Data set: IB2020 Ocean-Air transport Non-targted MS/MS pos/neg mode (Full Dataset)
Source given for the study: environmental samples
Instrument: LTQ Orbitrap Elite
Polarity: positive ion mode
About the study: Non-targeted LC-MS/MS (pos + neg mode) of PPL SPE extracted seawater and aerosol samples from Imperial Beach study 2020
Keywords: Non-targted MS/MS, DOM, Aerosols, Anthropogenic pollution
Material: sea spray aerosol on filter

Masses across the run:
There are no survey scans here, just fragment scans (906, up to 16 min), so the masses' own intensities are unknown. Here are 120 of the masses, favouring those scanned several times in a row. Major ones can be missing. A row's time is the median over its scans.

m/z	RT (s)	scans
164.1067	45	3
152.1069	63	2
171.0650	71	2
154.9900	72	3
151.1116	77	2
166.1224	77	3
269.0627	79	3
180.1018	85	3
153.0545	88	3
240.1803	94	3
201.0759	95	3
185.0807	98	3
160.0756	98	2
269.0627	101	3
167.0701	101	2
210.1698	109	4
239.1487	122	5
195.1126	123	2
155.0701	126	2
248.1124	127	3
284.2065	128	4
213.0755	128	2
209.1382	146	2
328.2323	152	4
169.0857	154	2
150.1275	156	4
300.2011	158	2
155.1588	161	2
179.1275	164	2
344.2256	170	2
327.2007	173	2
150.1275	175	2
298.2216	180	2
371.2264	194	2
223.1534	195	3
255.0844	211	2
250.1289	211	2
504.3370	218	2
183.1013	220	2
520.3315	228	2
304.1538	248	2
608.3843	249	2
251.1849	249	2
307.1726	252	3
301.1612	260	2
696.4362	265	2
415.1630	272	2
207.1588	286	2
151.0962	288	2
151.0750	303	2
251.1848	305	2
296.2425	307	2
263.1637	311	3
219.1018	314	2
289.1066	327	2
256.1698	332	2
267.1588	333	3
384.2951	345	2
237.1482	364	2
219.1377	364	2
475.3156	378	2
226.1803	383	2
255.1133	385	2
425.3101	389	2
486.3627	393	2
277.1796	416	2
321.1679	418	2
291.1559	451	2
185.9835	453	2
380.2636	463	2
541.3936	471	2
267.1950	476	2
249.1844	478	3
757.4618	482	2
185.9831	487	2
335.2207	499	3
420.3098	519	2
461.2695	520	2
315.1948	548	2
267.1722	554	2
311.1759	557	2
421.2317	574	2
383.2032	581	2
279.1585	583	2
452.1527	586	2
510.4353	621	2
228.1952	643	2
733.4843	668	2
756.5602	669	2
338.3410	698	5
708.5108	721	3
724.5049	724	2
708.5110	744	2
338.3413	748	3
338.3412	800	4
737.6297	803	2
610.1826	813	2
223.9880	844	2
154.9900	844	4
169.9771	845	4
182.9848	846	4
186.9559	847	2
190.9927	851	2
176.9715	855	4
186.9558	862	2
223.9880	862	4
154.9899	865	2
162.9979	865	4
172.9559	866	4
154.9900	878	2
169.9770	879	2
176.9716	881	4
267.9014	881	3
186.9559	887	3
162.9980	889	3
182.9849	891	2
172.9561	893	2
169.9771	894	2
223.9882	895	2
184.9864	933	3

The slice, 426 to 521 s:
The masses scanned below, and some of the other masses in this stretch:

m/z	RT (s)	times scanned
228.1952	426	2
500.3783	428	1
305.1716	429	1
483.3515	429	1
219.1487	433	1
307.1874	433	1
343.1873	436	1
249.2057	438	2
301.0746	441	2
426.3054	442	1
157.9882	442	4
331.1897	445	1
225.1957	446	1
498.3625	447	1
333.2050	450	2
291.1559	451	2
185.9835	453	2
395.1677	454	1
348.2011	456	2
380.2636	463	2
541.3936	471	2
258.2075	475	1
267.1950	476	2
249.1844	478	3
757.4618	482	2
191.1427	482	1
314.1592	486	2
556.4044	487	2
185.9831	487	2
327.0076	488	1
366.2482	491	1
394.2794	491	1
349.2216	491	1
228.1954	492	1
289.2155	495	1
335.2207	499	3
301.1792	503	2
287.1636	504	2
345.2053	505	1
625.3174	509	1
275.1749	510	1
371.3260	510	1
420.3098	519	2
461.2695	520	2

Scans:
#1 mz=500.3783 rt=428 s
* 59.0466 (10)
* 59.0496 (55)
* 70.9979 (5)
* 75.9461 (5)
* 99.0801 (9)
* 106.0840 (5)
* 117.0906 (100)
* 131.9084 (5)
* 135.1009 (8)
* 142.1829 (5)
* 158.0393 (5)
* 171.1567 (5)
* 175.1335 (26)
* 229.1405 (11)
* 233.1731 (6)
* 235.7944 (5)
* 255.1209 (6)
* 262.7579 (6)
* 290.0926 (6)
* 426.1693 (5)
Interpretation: Tentatively PPG (8), CC(O)COC(C)COC(C)COC(C)COC(C)COC(C)COC(C)COC(C)CO or a related isomer (C24H50O9, [M+NH4]+). This scan alone may not settle the call. Confidence 0.54.
Annotated peaks:
135.1009 = C6H15O3+
117.0906 = C6H13O2+
99.0801 = C6H11O+
59.0496 = C3H7O+
Ranked candidates for C24H50O9 [M+NH4]+:
PPG (8), CC(O)COC(C)COC(C)COC(C)COC(C)COC(C)COC(C)COC(C)CO (17%)
CC(O)COC(C)COC(C)COC(C)COCC(C)OCC(C)OCC(C)OCC(C)O (3%)
none of these (80%)

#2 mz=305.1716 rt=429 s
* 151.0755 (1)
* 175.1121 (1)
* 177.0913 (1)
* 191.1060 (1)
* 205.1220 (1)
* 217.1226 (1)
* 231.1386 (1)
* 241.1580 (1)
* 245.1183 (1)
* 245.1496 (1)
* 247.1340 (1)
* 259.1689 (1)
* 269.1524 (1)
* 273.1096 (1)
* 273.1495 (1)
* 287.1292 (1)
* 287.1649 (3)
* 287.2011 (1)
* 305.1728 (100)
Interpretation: Composition C16H26NaO4+; not identified further. This ion alone may not settle the call.

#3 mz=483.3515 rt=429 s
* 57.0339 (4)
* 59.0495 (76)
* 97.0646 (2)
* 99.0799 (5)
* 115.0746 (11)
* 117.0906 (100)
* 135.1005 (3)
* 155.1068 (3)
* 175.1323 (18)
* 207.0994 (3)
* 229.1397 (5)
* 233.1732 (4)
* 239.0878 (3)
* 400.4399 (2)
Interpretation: Elutes with scan 1, and together they fit one molecule, C24H50O9, as [M+NH4]+ there and [M+H]+ here. Likely PPG (8), CC(O)COC(C)COC(C)COC(C)COC(C)COC(C)COC(C)COC(C)CO (C24H50O9, [M+H]+). Confidence 0.83.
Annotated peaks:
175.1323 = C9H19O3+
117.0906 = C6H13O2+
115.0746 = C6H11O2+
99.0799 = C6H11O+
59.0495 = C3H7O+
57.0339 = C3H5O+
Ranked candidates for C24H50O9 [M+H]+:
PPG (8), CC(O)COC(C)COC(C)COC(C)COC(C)COC(C)COC(C)COC(C)CO (83%)
none of these (17%)

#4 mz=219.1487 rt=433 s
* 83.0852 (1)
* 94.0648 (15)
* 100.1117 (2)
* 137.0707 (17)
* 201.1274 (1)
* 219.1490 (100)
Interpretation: Likely 1-cyclohexyl-3-phenylurea, O=C(Nc1ccccc1)NC1CCCCC1 (C13H18N2O, [M+H]+). Confidence 0.76.
Annotated peaks:
219.1490 = precursor
137.0707 = C7H9N2O+
100.1117 = C6H14N+
94.0648 = C6H8N+
83.0852 = C6H11+
Ranked candidates for C13H18N2O [M+H]+:
1-cyclohexyl-3-phenylurea, O=C(Nc1ccccc1)NC1CCCCC1 (76%)
none of these (24%)

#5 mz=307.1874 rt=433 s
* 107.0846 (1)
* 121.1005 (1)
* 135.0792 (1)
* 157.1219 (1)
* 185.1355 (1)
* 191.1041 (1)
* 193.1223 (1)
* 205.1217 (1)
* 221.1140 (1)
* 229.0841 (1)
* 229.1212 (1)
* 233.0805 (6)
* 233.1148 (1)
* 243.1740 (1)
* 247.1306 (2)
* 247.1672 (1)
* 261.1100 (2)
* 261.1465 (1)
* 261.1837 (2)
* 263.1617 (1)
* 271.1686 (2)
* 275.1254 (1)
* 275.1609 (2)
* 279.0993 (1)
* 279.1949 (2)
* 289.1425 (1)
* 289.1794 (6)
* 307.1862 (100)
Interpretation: Best ion formula, uncertain: C16H28NaO4+. This ion alone may not settle the call.

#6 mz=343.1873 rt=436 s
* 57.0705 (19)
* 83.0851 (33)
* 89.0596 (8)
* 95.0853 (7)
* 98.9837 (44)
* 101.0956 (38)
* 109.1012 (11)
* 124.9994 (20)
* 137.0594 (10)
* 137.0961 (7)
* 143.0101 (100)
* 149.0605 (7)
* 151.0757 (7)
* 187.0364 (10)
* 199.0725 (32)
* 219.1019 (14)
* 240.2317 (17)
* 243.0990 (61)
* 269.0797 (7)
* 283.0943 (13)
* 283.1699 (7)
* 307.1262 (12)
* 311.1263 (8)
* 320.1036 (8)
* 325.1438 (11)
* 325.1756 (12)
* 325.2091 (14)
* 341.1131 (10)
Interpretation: Tentatively bis(2-butoxyethyl) 2-hydroxyethyl phosphate, CCCCOCCOP(=O)(OCCO)OCCOCCCC or a related isomer (C14H31O7P, [M+H]+). Confidence 0.51.
Annotated peaks:
243.0990 = C8H20O6P+
199.0725 = C6H16O5P+
187.0364 = C4H12O6P+
151.0757 = C9H11O2+
143.0101 = C2H8O5P+
137.0961 = C9H13O+
137.0594 = C8H9O2+
124.9994 = C2H6O4P+
109.1012 = C8H13+
101.0956 = C6H13O+
98.9837 = H4O4P+
95.0853 = C7H11+
89.0596 = C4H9O2+
83.0851 = C6H11+
57.0705 = C4H9+
Ranked candidates for C14H31O7P [M+H]+:
bis(2-butoxyethyl) 2-hydroxyethyl phosphate, CCCCOCCOP(=O)(OCCO)OCCOCCCC (39%)
CCCCOCCOCCOP(=O)(O)OCCOCCCC (in silico) (4%)
none of these (57%)

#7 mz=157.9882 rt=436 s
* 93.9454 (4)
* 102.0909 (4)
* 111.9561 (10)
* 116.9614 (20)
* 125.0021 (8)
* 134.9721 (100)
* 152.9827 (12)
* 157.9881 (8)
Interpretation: Reads as inorganic or metal-containing ion. Confidence 0.80.

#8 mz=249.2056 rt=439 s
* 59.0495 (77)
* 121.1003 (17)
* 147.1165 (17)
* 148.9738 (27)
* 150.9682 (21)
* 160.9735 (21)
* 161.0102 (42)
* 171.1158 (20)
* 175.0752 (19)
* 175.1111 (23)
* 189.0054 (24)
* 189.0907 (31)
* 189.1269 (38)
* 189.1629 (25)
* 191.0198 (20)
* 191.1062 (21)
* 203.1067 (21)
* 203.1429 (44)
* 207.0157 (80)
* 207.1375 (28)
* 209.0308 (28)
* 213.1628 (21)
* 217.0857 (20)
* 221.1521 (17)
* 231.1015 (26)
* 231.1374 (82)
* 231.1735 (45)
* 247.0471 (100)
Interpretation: Best ion formula, uncertain: C13H29O4+. This spectrum alone may not be enough to confirm it.

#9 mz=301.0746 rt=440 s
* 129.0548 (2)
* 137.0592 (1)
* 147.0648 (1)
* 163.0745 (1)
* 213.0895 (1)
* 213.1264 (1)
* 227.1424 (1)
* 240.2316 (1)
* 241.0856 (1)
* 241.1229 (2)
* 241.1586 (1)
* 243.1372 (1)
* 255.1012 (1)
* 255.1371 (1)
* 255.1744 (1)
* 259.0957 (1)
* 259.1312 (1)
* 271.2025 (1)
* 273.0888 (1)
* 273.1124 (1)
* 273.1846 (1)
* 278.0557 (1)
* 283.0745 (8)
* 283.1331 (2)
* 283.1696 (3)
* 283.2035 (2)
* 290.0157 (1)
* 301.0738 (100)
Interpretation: Probably not a sample metabolite as such: calcium adduct ion, CaC12H20NO3Cl+. Confidence 0.58.

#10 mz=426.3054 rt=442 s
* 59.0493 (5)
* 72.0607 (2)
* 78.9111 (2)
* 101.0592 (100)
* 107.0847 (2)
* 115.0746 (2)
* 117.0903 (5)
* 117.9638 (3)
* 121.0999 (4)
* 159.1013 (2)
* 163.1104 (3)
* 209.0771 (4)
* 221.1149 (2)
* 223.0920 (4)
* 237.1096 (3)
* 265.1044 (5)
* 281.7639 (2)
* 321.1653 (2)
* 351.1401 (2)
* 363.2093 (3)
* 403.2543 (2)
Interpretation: Best ion formula, uncertain: C20H44NO8+. This ion alone may not settle the call. Confidence 0.88.
Annotated peaks:
121.0999 = C9H13+
117.0903 = C6H13O2+
101.0592 = C5H9O2+
59.0493 = C3H7O+

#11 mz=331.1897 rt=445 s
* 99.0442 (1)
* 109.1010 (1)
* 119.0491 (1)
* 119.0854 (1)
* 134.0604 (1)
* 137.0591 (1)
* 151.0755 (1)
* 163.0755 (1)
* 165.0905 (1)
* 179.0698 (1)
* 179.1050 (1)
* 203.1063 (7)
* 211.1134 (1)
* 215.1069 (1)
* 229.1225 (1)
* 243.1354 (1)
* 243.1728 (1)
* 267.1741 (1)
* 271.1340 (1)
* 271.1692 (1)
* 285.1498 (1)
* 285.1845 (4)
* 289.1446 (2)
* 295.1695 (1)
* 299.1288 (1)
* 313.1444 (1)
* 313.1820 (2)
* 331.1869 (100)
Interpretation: Mass differences fit CH2O2 to 285.1845, CH2O2 + H2O to 267.1741. Tentative formulas, best first: C20H27O4+ 0.93. If right, neutral C20H26O4, [M+H]+. If C20H27O4+: assigned ions: 295.1695 C20H23O2+, 285.1845 C19H25O2+, 271.1692 C18H23O2+, 267.1741 C19H23O+, 243.1728 C17H23O+, 229.1225 C15H17O2+, 215.1069 C14H15O2+, 203.1063 C13H15O2+, 179.0698 C10H11O3+, 165.0905 C10H13O2+, 163.0755 C10H11O2+, 151.0755 C9H11O2+, 137.0591 C8H9O2+, 119.0854 C9H11+, 119.0491 C8H7O+, 109.1010 C8H13+, 99.0442 C5H7O2+. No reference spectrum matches.

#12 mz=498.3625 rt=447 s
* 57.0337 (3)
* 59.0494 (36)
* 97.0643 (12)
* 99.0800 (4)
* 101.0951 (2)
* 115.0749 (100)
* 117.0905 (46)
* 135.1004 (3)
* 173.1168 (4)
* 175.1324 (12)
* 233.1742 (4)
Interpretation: C24H52NO9+; most likely C24H48O9 as [M+NH4]+. No structure assigned. Confidence 0.87.
Annotated peaks:
233.1742 = C12H25O4+
175.1324 = C9H19O3+
173.1168 = C9H17O3+
117.0905 = C6H13O2+
115.0749 = C6H11O2+
97.0643 = C6H9O+
59.0494 = C3H7O+

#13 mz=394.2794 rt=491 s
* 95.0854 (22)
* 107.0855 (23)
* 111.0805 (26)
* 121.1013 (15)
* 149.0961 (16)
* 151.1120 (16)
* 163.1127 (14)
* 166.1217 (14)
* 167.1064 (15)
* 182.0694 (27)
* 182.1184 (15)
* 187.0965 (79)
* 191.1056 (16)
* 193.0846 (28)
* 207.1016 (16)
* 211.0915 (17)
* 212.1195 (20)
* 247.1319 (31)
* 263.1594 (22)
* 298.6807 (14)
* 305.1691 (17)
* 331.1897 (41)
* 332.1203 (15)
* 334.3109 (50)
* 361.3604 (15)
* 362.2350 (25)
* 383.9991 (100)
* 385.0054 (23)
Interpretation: Small ions: 167.1064 C10H15O2+, 166.1217 C10H16NO+, 149.0961 C10H13O+, 121.1013 C9H13+, 111.0805 C7H11O+, 107.0855 C8H11+, 95.0854 C7H11+. No confident formula. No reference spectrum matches.

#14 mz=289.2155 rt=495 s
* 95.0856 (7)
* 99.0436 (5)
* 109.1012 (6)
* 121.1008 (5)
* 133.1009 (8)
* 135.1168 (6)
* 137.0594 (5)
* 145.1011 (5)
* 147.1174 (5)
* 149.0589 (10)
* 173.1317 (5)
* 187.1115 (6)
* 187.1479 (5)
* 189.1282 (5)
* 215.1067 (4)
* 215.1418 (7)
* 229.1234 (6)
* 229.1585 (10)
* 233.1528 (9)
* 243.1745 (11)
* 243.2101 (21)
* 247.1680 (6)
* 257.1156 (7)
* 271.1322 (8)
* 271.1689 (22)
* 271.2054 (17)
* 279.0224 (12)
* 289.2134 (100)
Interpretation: Mass differences fit H2O to 271.2054, CH2O2 to 243.2101, C2H6O to 243.1745, C4H8 to 233.1528. Small ions: 173.1317 C13H17+, 145.1011 C11H13+, 137.0594 C8H9O2+, 135.1168 C10H15+, 133.1009 C10H13+, 121.1008 C9H13+, 109.1012 C8H13+, 99.0436 C5H7O2+, 95.0856 C7H11+. No confident formula. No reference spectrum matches.

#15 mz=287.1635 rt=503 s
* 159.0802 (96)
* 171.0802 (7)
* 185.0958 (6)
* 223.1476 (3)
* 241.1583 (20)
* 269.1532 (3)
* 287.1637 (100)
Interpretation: Composition C18H23O3+; not identified further. Confidence 1.00.
Annotated peaks:
287.1637 = precursor
241.1583 = C17H21O+
185.0958 = C13H13O+
171.0802 = C12H11O+
159.0802 = C11H11O+

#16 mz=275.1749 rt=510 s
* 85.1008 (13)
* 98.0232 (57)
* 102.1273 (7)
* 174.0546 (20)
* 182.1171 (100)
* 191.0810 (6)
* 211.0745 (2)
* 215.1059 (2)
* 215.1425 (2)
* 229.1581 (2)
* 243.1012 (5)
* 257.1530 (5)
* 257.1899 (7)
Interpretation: C16H23N2O2+; most likely C16H22N2O2 as [M+H]+. No structure assigned. Confidence 0.95.
Annotated peaks:
191.0810 = C10H11N2O2+
182.1171 = C10H16NO2+
174.0546 = C10H8NO2+
102.1273 = C6H16N+
98.0232 = C4H4NO2+
85.1008 = C6H13+

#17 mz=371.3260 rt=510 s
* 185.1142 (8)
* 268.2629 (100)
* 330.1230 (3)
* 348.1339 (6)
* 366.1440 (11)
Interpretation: Composition C21H43N2O3+; not identified further. Confidence 0.99.
Annotated peaks:
268.2629 = C17H34NO+

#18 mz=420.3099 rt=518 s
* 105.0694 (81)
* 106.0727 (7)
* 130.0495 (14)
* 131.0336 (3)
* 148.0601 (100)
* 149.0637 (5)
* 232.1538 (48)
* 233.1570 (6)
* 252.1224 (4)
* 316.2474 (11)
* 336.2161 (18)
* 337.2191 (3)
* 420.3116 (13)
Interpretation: C25H42NO4+; most likely C25H41NO4 as [M+H]+. No structure assigned. Confidence 0.77. Likely class: Carboxylic acids and derivatives.
Annotated peaks:
420.3116 = precursor
336.2161 = C19H30NO4+
316.2474 = C17H34NO4+
252.1224 = C13H18NO4+
232.1538 = C11H22NO4+
148.0601 = C5H10NO4+
130.0495 = C5H8NO3+
105.0694 = C8H9+

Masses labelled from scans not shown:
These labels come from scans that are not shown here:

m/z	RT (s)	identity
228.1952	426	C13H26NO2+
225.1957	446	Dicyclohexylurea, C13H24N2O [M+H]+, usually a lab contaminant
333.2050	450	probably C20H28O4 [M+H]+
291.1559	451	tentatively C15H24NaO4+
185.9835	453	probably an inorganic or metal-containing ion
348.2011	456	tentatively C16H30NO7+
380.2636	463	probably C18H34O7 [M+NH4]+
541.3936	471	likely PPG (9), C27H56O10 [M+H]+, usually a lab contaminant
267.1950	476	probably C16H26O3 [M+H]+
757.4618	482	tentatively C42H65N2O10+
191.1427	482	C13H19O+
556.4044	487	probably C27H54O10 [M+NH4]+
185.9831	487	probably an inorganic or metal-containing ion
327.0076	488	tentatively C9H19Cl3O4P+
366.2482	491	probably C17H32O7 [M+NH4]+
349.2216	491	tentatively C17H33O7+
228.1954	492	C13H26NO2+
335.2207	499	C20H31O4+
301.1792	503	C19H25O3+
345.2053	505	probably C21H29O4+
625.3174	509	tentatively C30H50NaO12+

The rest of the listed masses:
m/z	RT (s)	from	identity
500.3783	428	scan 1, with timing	probably [M+NH4]+ of the molecule that gives 483.3515 (likely PPG (8)), usually a lab contaminant
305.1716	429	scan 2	probably C16H26NaO4+
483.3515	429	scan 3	likely PPG (8), C24H50O9 [M+H]+, usually a lab contaminant
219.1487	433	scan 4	likely 1-cyclohexyl-3-phenylurea, C13H18N2O [M+H]+
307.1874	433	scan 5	tentatively C16H28NaO4+
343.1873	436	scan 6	tentatively bis(2-butoxyethyl) 2-hydroxyethyl phosphate or an isomer, C14H31O7P [M+H]+, usually a lab contaminant
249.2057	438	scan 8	tentatively C13H29O4+
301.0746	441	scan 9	probably a calcium adduct ion
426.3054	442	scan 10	tentatively C20H44NO8+
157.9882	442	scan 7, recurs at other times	probably an inorganic or metal-containing ion (perhaps background, or a peak's tail)
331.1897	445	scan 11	unknown
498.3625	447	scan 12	probably C24H48O9 [M+NH4]+
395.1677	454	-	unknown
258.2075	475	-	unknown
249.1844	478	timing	probably [M+H-H2O]+ of the molecule that gives 267.1950 (C16H26O3)
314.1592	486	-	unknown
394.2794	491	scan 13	unknown
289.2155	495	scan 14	unknown
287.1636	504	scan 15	C18H23O3+
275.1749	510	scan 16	probably C16H22N2O2 [M+H]+
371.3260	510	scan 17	C21H43N2O3+
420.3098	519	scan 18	probably C25H41NO4 [M+H]+
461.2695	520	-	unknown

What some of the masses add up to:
- At 429 s, 2 masses probably come from one molecule, likely PPG (8) (C24H50O9), usually a lab contaminant: 483.3515 [M+H]+ and 500.3783 [M+NH4]+.
- At 476 s, 2 masses probably come from one molecule, C16H26O3: 267.1950 [M+H]+ and 249.1844 [M+H-H2O]+.